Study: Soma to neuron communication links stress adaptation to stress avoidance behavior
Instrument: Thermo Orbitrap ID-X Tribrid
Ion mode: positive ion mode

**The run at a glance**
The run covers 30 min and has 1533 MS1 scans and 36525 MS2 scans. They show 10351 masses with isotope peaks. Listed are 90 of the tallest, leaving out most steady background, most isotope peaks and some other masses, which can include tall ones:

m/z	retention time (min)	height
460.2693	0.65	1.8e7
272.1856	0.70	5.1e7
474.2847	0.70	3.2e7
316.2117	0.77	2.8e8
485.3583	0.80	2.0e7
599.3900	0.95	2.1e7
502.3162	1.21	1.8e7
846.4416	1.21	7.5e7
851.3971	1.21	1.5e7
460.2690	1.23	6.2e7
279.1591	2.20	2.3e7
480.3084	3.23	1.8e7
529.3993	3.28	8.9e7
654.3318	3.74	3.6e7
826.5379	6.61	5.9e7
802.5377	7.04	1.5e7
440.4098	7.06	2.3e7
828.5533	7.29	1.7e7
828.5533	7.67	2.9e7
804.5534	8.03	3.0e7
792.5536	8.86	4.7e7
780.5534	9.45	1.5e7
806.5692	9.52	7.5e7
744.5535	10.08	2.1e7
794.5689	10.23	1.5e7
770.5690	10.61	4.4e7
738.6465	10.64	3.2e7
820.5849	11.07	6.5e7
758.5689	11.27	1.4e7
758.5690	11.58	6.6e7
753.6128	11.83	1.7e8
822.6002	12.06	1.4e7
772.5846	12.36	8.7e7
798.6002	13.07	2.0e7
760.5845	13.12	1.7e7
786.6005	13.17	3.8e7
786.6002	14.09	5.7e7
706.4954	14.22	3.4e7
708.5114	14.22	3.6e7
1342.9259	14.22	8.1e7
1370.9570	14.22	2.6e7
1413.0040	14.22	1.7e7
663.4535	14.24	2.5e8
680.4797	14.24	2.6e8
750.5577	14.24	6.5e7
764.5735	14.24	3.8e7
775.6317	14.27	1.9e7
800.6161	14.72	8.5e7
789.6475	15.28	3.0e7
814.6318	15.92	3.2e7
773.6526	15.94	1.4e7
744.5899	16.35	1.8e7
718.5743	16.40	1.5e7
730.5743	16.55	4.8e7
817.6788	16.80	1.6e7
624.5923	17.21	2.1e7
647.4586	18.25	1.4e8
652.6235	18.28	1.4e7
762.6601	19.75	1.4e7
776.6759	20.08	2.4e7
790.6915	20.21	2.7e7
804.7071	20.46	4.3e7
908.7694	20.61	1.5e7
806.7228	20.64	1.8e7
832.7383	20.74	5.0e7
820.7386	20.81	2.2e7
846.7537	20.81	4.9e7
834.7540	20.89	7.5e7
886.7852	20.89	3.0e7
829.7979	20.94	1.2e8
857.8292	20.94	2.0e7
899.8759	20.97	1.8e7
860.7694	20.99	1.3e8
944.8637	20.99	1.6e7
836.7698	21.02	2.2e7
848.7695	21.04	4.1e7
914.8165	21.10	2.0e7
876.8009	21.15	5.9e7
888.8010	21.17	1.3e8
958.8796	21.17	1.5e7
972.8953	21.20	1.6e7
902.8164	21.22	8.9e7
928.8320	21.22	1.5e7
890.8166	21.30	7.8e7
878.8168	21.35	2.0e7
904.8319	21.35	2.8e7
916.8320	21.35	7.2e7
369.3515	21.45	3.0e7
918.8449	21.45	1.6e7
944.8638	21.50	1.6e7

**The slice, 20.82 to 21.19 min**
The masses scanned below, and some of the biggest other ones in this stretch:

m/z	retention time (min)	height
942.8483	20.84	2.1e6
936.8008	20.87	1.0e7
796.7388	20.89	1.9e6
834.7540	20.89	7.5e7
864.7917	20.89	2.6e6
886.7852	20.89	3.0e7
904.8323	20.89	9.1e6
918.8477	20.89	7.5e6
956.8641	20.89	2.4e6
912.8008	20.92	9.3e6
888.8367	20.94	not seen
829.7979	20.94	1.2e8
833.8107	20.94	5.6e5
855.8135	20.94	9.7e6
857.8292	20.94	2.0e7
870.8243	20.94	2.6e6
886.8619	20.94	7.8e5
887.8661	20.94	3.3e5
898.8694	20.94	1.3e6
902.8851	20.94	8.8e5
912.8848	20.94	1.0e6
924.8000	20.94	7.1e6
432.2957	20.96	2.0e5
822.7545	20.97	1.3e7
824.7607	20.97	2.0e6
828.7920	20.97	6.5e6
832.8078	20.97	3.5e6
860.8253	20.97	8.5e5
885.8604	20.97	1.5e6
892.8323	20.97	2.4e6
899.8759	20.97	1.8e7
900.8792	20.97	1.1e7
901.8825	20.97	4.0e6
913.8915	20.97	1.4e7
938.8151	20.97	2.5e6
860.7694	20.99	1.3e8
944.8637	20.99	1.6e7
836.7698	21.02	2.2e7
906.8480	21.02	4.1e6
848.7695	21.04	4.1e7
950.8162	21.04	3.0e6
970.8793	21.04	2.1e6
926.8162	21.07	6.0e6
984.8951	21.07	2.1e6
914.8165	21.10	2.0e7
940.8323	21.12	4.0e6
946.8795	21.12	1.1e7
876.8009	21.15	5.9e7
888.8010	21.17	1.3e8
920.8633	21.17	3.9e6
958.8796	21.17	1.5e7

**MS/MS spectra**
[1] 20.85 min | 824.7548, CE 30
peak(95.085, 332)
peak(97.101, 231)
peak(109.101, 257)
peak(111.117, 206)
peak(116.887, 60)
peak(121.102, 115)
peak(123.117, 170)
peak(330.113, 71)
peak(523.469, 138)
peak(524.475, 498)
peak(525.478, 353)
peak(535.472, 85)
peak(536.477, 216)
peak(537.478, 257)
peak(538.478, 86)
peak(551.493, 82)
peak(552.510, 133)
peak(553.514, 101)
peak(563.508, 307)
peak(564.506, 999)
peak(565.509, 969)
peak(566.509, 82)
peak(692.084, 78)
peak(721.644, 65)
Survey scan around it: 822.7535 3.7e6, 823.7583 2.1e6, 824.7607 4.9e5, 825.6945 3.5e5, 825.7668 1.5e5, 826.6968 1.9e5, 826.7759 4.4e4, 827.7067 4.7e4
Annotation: Low-mass fragments fit 123.117 C9H15+, 111.117 C8H15+, 109.101 C8H13+, 97.101 C7H13+, 95.085 C7H11+.

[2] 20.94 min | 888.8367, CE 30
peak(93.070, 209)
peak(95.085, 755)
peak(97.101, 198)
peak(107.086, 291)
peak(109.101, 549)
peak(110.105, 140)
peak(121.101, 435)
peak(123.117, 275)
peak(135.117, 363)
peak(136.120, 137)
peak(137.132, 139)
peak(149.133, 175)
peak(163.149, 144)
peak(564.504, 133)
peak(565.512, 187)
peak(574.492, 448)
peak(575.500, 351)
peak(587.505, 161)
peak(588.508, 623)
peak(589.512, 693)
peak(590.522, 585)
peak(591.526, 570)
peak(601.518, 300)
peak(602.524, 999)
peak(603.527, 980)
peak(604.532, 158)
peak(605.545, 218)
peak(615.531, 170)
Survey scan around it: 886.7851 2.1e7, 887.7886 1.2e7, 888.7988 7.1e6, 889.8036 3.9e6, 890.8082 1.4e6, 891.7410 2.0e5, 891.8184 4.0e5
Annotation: Ion formula probably C57H110NO5+. This ion alone may not settle the call.

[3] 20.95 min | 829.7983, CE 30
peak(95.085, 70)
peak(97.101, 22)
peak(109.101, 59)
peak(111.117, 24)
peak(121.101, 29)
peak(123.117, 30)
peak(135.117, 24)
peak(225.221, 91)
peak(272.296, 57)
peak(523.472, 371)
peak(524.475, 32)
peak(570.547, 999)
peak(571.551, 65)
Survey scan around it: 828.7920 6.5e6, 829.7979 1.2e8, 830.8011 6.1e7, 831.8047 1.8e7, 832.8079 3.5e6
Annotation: Low-mass fragments fit 109.101 C8H13+, 95.085 C7H11+.

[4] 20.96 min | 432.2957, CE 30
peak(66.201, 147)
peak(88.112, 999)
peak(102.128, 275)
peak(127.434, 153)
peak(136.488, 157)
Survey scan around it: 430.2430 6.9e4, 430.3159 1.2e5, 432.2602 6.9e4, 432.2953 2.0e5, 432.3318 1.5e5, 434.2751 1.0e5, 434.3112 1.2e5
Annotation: Ion formula probably C22H42NO7+. The spectrum may be mixed.
Peak assignments:
  88.112 C5H14N+
  102.128 C6H16N+

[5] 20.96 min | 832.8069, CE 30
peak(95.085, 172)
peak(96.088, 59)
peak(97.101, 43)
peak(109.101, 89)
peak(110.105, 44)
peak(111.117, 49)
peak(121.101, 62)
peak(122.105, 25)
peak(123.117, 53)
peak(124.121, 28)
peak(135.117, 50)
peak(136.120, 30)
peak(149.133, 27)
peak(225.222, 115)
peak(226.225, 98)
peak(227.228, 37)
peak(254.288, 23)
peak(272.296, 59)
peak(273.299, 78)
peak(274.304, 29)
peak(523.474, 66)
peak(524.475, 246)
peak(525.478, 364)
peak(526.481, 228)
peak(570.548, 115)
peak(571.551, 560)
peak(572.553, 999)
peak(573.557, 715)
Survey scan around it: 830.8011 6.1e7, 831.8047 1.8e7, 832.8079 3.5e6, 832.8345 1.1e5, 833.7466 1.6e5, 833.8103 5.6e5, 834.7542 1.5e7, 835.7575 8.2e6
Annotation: Low-mass fragments fit 123.117 C9H15+, 121.101 C9H13+, 109.101 C8H13+, 95.085 C7H11+.

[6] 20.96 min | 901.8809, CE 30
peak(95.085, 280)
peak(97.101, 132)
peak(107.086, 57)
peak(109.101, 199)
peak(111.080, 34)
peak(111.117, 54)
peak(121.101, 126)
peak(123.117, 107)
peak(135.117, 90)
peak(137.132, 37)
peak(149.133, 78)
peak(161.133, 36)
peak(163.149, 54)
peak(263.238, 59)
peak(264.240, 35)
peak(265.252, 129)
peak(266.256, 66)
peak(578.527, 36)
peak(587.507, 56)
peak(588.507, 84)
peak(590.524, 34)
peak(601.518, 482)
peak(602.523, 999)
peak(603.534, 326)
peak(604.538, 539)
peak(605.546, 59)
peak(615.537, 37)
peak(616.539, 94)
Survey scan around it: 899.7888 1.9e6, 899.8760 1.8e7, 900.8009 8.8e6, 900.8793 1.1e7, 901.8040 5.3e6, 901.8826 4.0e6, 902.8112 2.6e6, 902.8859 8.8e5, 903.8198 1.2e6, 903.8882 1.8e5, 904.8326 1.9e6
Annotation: Low-mass fragments fit 149.133 C11H17+, 135.117 C10H15+, 123.117 C9H15+, 121.101 C9H13+, 111.117 C8H15+, 109.101 C8H13+, 107.086 C8H11+, 97.101 C7H13+, 95.085 C7H11+. The spectrum may be mixed.

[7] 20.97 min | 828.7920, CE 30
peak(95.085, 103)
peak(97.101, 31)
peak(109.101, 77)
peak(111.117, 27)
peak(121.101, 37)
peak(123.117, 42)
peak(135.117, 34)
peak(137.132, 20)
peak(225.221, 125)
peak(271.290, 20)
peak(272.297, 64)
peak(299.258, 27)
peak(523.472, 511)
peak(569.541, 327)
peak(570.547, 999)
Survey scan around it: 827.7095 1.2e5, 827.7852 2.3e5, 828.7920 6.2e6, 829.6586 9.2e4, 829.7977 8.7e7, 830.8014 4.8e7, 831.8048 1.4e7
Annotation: Low-mass fragments fit 109.101 C8H13+, 95.085 C7H11+.

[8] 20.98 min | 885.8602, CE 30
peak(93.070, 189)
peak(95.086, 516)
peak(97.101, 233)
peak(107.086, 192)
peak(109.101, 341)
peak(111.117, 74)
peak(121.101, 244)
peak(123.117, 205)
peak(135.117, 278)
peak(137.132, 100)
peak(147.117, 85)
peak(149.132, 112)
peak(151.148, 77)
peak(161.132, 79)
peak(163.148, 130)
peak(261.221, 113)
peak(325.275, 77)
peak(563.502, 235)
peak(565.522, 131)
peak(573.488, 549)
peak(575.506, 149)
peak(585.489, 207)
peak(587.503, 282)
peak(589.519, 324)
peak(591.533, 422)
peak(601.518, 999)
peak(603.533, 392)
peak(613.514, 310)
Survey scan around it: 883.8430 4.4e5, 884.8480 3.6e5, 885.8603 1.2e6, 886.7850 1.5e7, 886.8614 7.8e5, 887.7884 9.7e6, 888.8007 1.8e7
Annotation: Low-mass fragments fit 163.148 C12H19+, 161.132 C12H17+, 151.148 C11H19+, 149.132 C11H17+, 137.132 C10H17+, 135.117 C10H15+, 123.117 C9H15+, 121.101 C9H13+, 109.101 C8H13+, 107.086 C8H11+, 97.101 C7H13+, 95.086 C7H11+, 93.070 C7H9+.

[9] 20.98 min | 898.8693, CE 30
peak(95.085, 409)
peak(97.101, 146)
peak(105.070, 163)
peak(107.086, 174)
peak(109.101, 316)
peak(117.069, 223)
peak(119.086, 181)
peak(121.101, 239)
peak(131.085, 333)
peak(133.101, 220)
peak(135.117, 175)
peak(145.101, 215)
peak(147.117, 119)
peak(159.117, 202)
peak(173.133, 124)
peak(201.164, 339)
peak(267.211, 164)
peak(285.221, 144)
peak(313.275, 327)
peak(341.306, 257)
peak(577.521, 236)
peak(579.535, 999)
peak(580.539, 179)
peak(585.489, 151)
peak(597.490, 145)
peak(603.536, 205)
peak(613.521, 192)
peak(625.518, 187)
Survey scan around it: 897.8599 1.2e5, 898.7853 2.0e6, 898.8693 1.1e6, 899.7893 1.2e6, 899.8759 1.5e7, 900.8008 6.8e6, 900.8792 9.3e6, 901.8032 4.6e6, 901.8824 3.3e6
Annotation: Low-mass fragments fit 159.117 C12H15+, 147.117 C11H15+, 145.101 C11H13+, 135.117 C10H15+, 133.101 C10H13+, 131.085 C10H11+, 121.101 C9H13+, 119.086 C9H11+, 117.069 C9H9+, 109.101 C8H13+, 107.086 C8H11+, 105.070 C8H9+, 97.101 C7H13+, 95.085 C7H11+. The spectrum may be mixed.

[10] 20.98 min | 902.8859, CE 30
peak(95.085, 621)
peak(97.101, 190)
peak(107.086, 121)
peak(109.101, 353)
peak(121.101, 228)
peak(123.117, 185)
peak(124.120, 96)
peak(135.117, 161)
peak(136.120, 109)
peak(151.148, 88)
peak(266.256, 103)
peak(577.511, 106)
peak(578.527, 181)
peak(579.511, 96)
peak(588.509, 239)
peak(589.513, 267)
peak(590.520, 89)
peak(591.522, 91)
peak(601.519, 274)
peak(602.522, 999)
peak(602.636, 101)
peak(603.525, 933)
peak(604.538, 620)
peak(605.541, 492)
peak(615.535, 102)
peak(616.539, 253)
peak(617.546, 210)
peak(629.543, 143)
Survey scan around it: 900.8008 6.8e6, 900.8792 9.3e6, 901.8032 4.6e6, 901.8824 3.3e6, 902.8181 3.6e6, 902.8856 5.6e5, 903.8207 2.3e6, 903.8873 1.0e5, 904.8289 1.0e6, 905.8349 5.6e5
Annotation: Low-mass fragments fit 151.148 C11H19+, 135.117 C10H15+, 123.117 C9H15+, 121.101 C9H13+, 109.101 C8H13+, 107.086 C8H11+, 97.101 C7H13+, 95.085 C7H11+. The spectrum may be mixed.

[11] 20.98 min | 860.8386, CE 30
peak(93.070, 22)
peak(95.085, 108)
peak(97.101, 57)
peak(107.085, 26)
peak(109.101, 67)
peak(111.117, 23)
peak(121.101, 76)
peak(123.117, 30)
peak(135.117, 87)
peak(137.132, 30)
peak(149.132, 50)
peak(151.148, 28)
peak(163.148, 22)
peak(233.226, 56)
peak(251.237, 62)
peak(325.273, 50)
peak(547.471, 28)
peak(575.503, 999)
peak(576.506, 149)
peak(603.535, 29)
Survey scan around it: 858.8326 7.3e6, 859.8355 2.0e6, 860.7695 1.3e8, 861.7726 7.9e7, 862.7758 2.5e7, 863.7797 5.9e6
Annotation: Low-mass fragments fit 149.132 C11H17+, 135.117 C10H15+, 121.101 C9H13+, 109.101 C8H13+, 97.101 C7H13+, 95.085 C7H11+. The spectrum may be mixed.

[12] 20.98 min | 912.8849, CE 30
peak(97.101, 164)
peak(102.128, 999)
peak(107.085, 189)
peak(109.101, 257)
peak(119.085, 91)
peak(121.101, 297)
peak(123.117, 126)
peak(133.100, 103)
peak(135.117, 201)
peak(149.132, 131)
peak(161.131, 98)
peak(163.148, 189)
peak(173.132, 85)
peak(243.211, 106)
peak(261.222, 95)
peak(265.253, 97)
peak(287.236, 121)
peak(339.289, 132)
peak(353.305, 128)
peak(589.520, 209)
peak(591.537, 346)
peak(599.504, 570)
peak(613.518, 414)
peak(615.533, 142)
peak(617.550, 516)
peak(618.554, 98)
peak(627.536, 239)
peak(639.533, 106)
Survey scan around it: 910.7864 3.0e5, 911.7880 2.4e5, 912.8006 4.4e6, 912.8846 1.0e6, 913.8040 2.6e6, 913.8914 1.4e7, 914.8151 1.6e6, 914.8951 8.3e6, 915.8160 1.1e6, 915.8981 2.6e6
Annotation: Low-mass fragments fit 173.132 C13H17+, 163.148 C12H19+, 149.132 C11H17+, 135.117 C10H15+, 123.117 C9H15+, 121.101 C9H13+, 119.085 C9H11+, 109.101 C8H13+, 107.085 C8H11+, 102.128 C6H16N+, 97.101 C7H13+. The spectrum may be mixed.

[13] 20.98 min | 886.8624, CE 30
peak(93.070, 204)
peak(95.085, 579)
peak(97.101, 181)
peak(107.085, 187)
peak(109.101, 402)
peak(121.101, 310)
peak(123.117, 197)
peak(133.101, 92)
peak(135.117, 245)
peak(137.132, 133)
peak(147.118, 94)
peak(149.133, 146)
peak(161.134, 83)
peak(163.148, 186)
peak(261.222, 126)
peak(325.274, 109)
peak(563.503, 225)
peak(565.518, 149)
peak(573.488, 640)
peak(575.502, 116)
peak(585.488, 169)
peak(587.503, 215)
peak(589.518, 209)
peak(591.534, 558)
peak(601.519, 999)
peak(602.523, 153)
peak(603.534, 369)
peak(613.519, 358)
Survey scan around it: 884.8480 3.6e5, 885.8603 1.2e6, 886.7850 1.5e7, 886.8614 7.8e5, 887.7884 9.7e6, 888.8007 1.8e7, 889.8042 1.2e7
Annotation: Low-mass fragments fit 163.148 C12H19+, 149.133 C11H17+, 137.132 C10H17+, 135.117 C10H15+, 133.101 C10H13+, 123.117 C9H15+, 121.101 C9H13+, 109.101 C8H13+, 107.085 C8H11+, 97.101 C7H13+, 95.085 C7H11+, 93.070 C7H9+. The spectrum may be mixed.

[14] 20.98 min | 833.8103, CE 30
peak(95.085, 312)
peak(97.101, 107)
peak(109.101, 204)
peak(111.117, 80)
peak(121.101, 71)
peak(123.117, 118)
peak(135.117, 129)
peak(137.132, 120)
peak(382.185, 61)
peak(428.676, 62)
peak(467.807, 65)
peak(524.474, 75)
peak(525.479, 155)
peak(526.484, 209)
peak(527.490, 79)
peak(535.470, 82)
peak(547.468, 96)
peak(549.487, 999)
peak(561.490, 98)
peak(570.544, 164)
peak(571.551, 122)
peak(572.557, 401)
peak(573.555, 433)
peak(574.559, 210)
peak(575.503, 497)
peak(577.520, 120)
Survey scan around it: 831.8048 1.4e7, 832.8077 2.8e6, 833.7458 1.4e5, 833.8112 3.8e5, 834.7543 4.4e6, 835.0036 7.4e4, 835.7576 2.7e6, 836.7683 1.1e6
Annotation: Low-mass fragments fit 137.132 C10H17+, 135.117 C10H15+, 123.117 C9H15+, 121.101 C9H13+, 109.101 C8H13+, 97.101 C7H13+, 95.085 C7H11+.

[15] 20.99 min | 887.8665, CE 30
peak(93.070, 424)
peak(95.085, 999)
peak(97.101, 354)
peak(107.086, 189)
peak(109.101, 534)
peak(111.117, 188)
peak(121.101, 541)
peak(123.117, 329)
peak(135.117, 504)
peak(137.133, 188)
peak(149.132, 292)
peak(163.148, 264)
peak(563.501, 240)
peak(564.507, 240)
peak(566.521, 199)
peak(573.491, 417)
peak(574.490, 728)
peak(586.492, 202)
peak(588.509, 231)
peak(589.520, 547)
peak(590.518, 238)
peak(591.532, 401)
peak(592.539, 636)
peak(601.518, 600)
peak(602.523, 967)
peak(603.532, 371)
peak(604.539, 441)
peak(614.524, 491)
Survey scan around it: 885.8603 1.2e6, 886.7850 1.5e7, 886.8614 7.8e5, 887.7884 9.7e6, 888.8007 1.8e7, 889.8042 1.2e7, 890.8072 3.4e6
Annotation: Low-mass fragments fit 163.148 C12H19+, 149.132 C11H17+, 135.117 C10H15+, 123.117 C9H15+, 121.101 C9H13+, 109.101 C8H13+, 107.086 C8H11+, 97.101 C7H13+, 95.085 C7H11+, 93.070 C7H9+. The spectrum may be mixed.

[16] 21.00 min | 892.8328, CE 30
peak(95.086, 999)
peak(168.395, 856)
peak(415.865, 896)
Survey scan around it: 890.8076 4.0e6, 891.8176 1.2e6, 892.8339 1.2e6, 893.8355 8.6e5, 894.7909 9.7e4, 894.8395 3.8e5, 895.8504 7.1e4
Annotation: Ion formula probably C56H110NO6+. This scan alone may not settle the call.

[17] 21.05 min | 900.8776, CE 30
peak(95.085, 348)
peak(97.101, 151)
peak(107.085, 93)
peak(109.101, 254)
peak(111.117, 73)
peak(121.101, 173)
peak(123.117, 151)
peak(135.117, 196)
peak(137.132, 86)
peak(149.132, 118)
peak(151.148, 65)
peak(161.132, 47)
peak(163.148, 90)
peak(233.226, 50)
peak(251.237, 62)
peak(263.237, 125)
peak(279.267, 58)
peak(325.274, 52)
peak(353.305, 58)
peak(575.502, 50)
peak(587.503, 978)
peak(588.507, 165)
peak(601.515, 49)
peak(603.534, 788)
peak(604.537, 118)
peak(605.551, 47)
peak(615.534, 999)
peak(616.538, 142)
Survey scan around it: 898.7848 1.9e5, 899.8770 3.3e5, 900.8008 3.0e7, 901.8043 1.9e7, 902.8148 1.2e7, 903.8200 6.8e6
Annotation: Low-mass fragments fit 163.148 C12H19+, 151.148 C11H19+, 149.132 C11H17+, 137.132 C10H17+, 135.117 C10H15+, 123.117 C9H15+, 121.101 C9H13+, 111.117 C8H15+, 109.101 C8H13+, 107.085 C8H11+, 97.101 C7H13+, 95.085 C7H11+. The spectrum may be mixed.

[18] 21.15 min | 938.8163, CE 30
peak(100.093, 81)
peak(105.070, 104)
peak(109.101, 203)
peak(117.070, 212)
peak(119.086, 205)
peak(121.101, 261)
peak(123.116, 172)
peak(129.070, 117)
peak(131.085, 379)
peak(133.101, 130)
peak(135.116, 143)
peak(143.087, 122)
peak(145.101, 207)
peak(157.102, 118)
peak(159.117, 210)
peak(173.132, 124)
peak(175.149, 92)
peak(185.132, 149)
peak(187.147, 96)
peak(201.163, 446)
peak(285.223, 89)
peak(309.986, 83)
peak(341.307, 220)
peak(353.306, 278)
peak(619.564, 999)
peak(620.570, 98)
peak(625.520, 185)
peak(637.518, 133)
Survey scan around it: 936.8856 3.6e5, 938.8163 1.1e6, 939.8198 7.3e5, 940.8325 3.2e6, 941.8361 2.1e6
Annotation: Composition C60H108NO6+; not identified further. Likely class: Glycerolipids.
Peak assignments:
  105.070 C8H9+
  109.101 C8H13+
  117.070 C9H9+
  119.086 C9H11+
  121.101 C9H13+
  123.116 C9H15+
  129.070 C10H9+
  131.085 C10H11+
  133.101 C10H13+
  135.116 C10H15+
  145.101 C11H13+
  159.117 C12H15+
  173.132 C13H17+
  185.132 C14H17+
  201.163 C15H21+
  341.307 C24H39N+•
  353.306 C25H39N+•
  619.564 C40H75O4+
  625.520 C41H69O4+
  637.518 C42H69O4+

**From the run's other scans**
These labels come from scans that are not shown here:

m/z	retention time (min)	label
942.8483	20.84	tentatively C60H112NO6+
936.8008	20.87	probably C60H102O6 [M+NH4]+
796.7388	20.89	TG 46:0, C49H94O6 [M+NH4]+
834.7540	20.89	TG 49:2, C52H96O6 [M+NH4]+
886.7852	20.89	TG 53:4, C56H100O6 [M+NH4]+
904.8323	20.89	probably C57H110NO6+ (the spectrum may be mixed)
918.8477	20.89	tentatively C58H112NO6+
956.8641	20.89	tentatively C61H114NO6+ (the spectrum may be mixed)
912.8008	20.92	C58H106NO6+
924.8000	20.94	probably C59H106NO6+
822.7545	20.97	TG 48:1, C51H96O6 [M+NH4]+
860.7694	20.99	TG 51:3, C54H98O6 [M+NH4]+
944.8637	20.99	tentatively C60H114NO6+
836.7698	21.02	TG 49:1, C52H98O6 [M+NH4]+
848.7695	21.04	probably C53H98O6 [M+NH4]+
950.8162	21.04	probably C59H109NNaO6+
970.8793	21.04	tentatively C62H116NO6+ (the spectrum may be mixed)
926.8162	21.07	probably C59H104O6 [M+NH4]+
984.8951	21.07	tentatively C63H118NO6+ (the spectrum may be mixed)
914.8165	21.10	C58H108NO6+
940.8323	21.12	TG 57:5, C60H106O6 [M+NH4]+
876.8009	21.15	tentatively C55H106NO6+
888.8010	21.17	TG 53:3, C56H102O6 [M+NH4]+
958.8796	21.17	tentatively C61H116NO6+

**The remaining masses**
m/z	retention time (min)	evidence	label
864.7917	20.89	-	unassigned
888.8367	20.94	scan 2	tentatively C57H110NO5+ (not in the survey scan, so doubtful)
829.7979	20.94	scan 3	unassigned
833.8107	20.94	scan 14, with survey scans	probably an isotope peak of 829.7979
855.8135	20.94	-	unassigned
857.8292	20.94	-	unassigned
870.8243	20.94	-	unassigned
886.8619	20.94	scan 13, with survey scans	probably an isotope peak of 885.8604
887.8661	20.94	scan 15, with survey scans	probably an isotope peak of 885.8604
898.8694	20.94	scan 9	unassigned
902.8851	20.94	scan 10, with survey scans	probably an isotope peak of 899.8759
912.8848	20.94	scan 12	unassigned
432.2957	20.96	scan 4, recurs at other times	tentatively C22H42NO7+ (the spectrum may be mixed) (perhaps background, or a peak's tail)
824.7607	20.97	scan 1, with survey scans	probably an isotope peak of 822.7545
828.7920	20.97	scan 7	unassigned
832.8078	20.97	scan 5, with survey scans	probably an isotope peak of 829.7979
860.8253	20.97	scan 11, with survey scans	probably an isotope peak of 857.8292
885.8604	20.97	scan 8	unassigned
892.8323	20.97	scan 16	tentatively C56H110NO6+
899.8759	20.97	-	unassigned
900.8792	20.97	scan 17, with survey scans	probably an isotope peak of 899.8759
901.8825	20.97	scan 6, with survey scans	probably an isotope peak of 899.8759
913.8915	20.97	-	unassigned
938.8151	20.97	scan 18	C60H108NO6+
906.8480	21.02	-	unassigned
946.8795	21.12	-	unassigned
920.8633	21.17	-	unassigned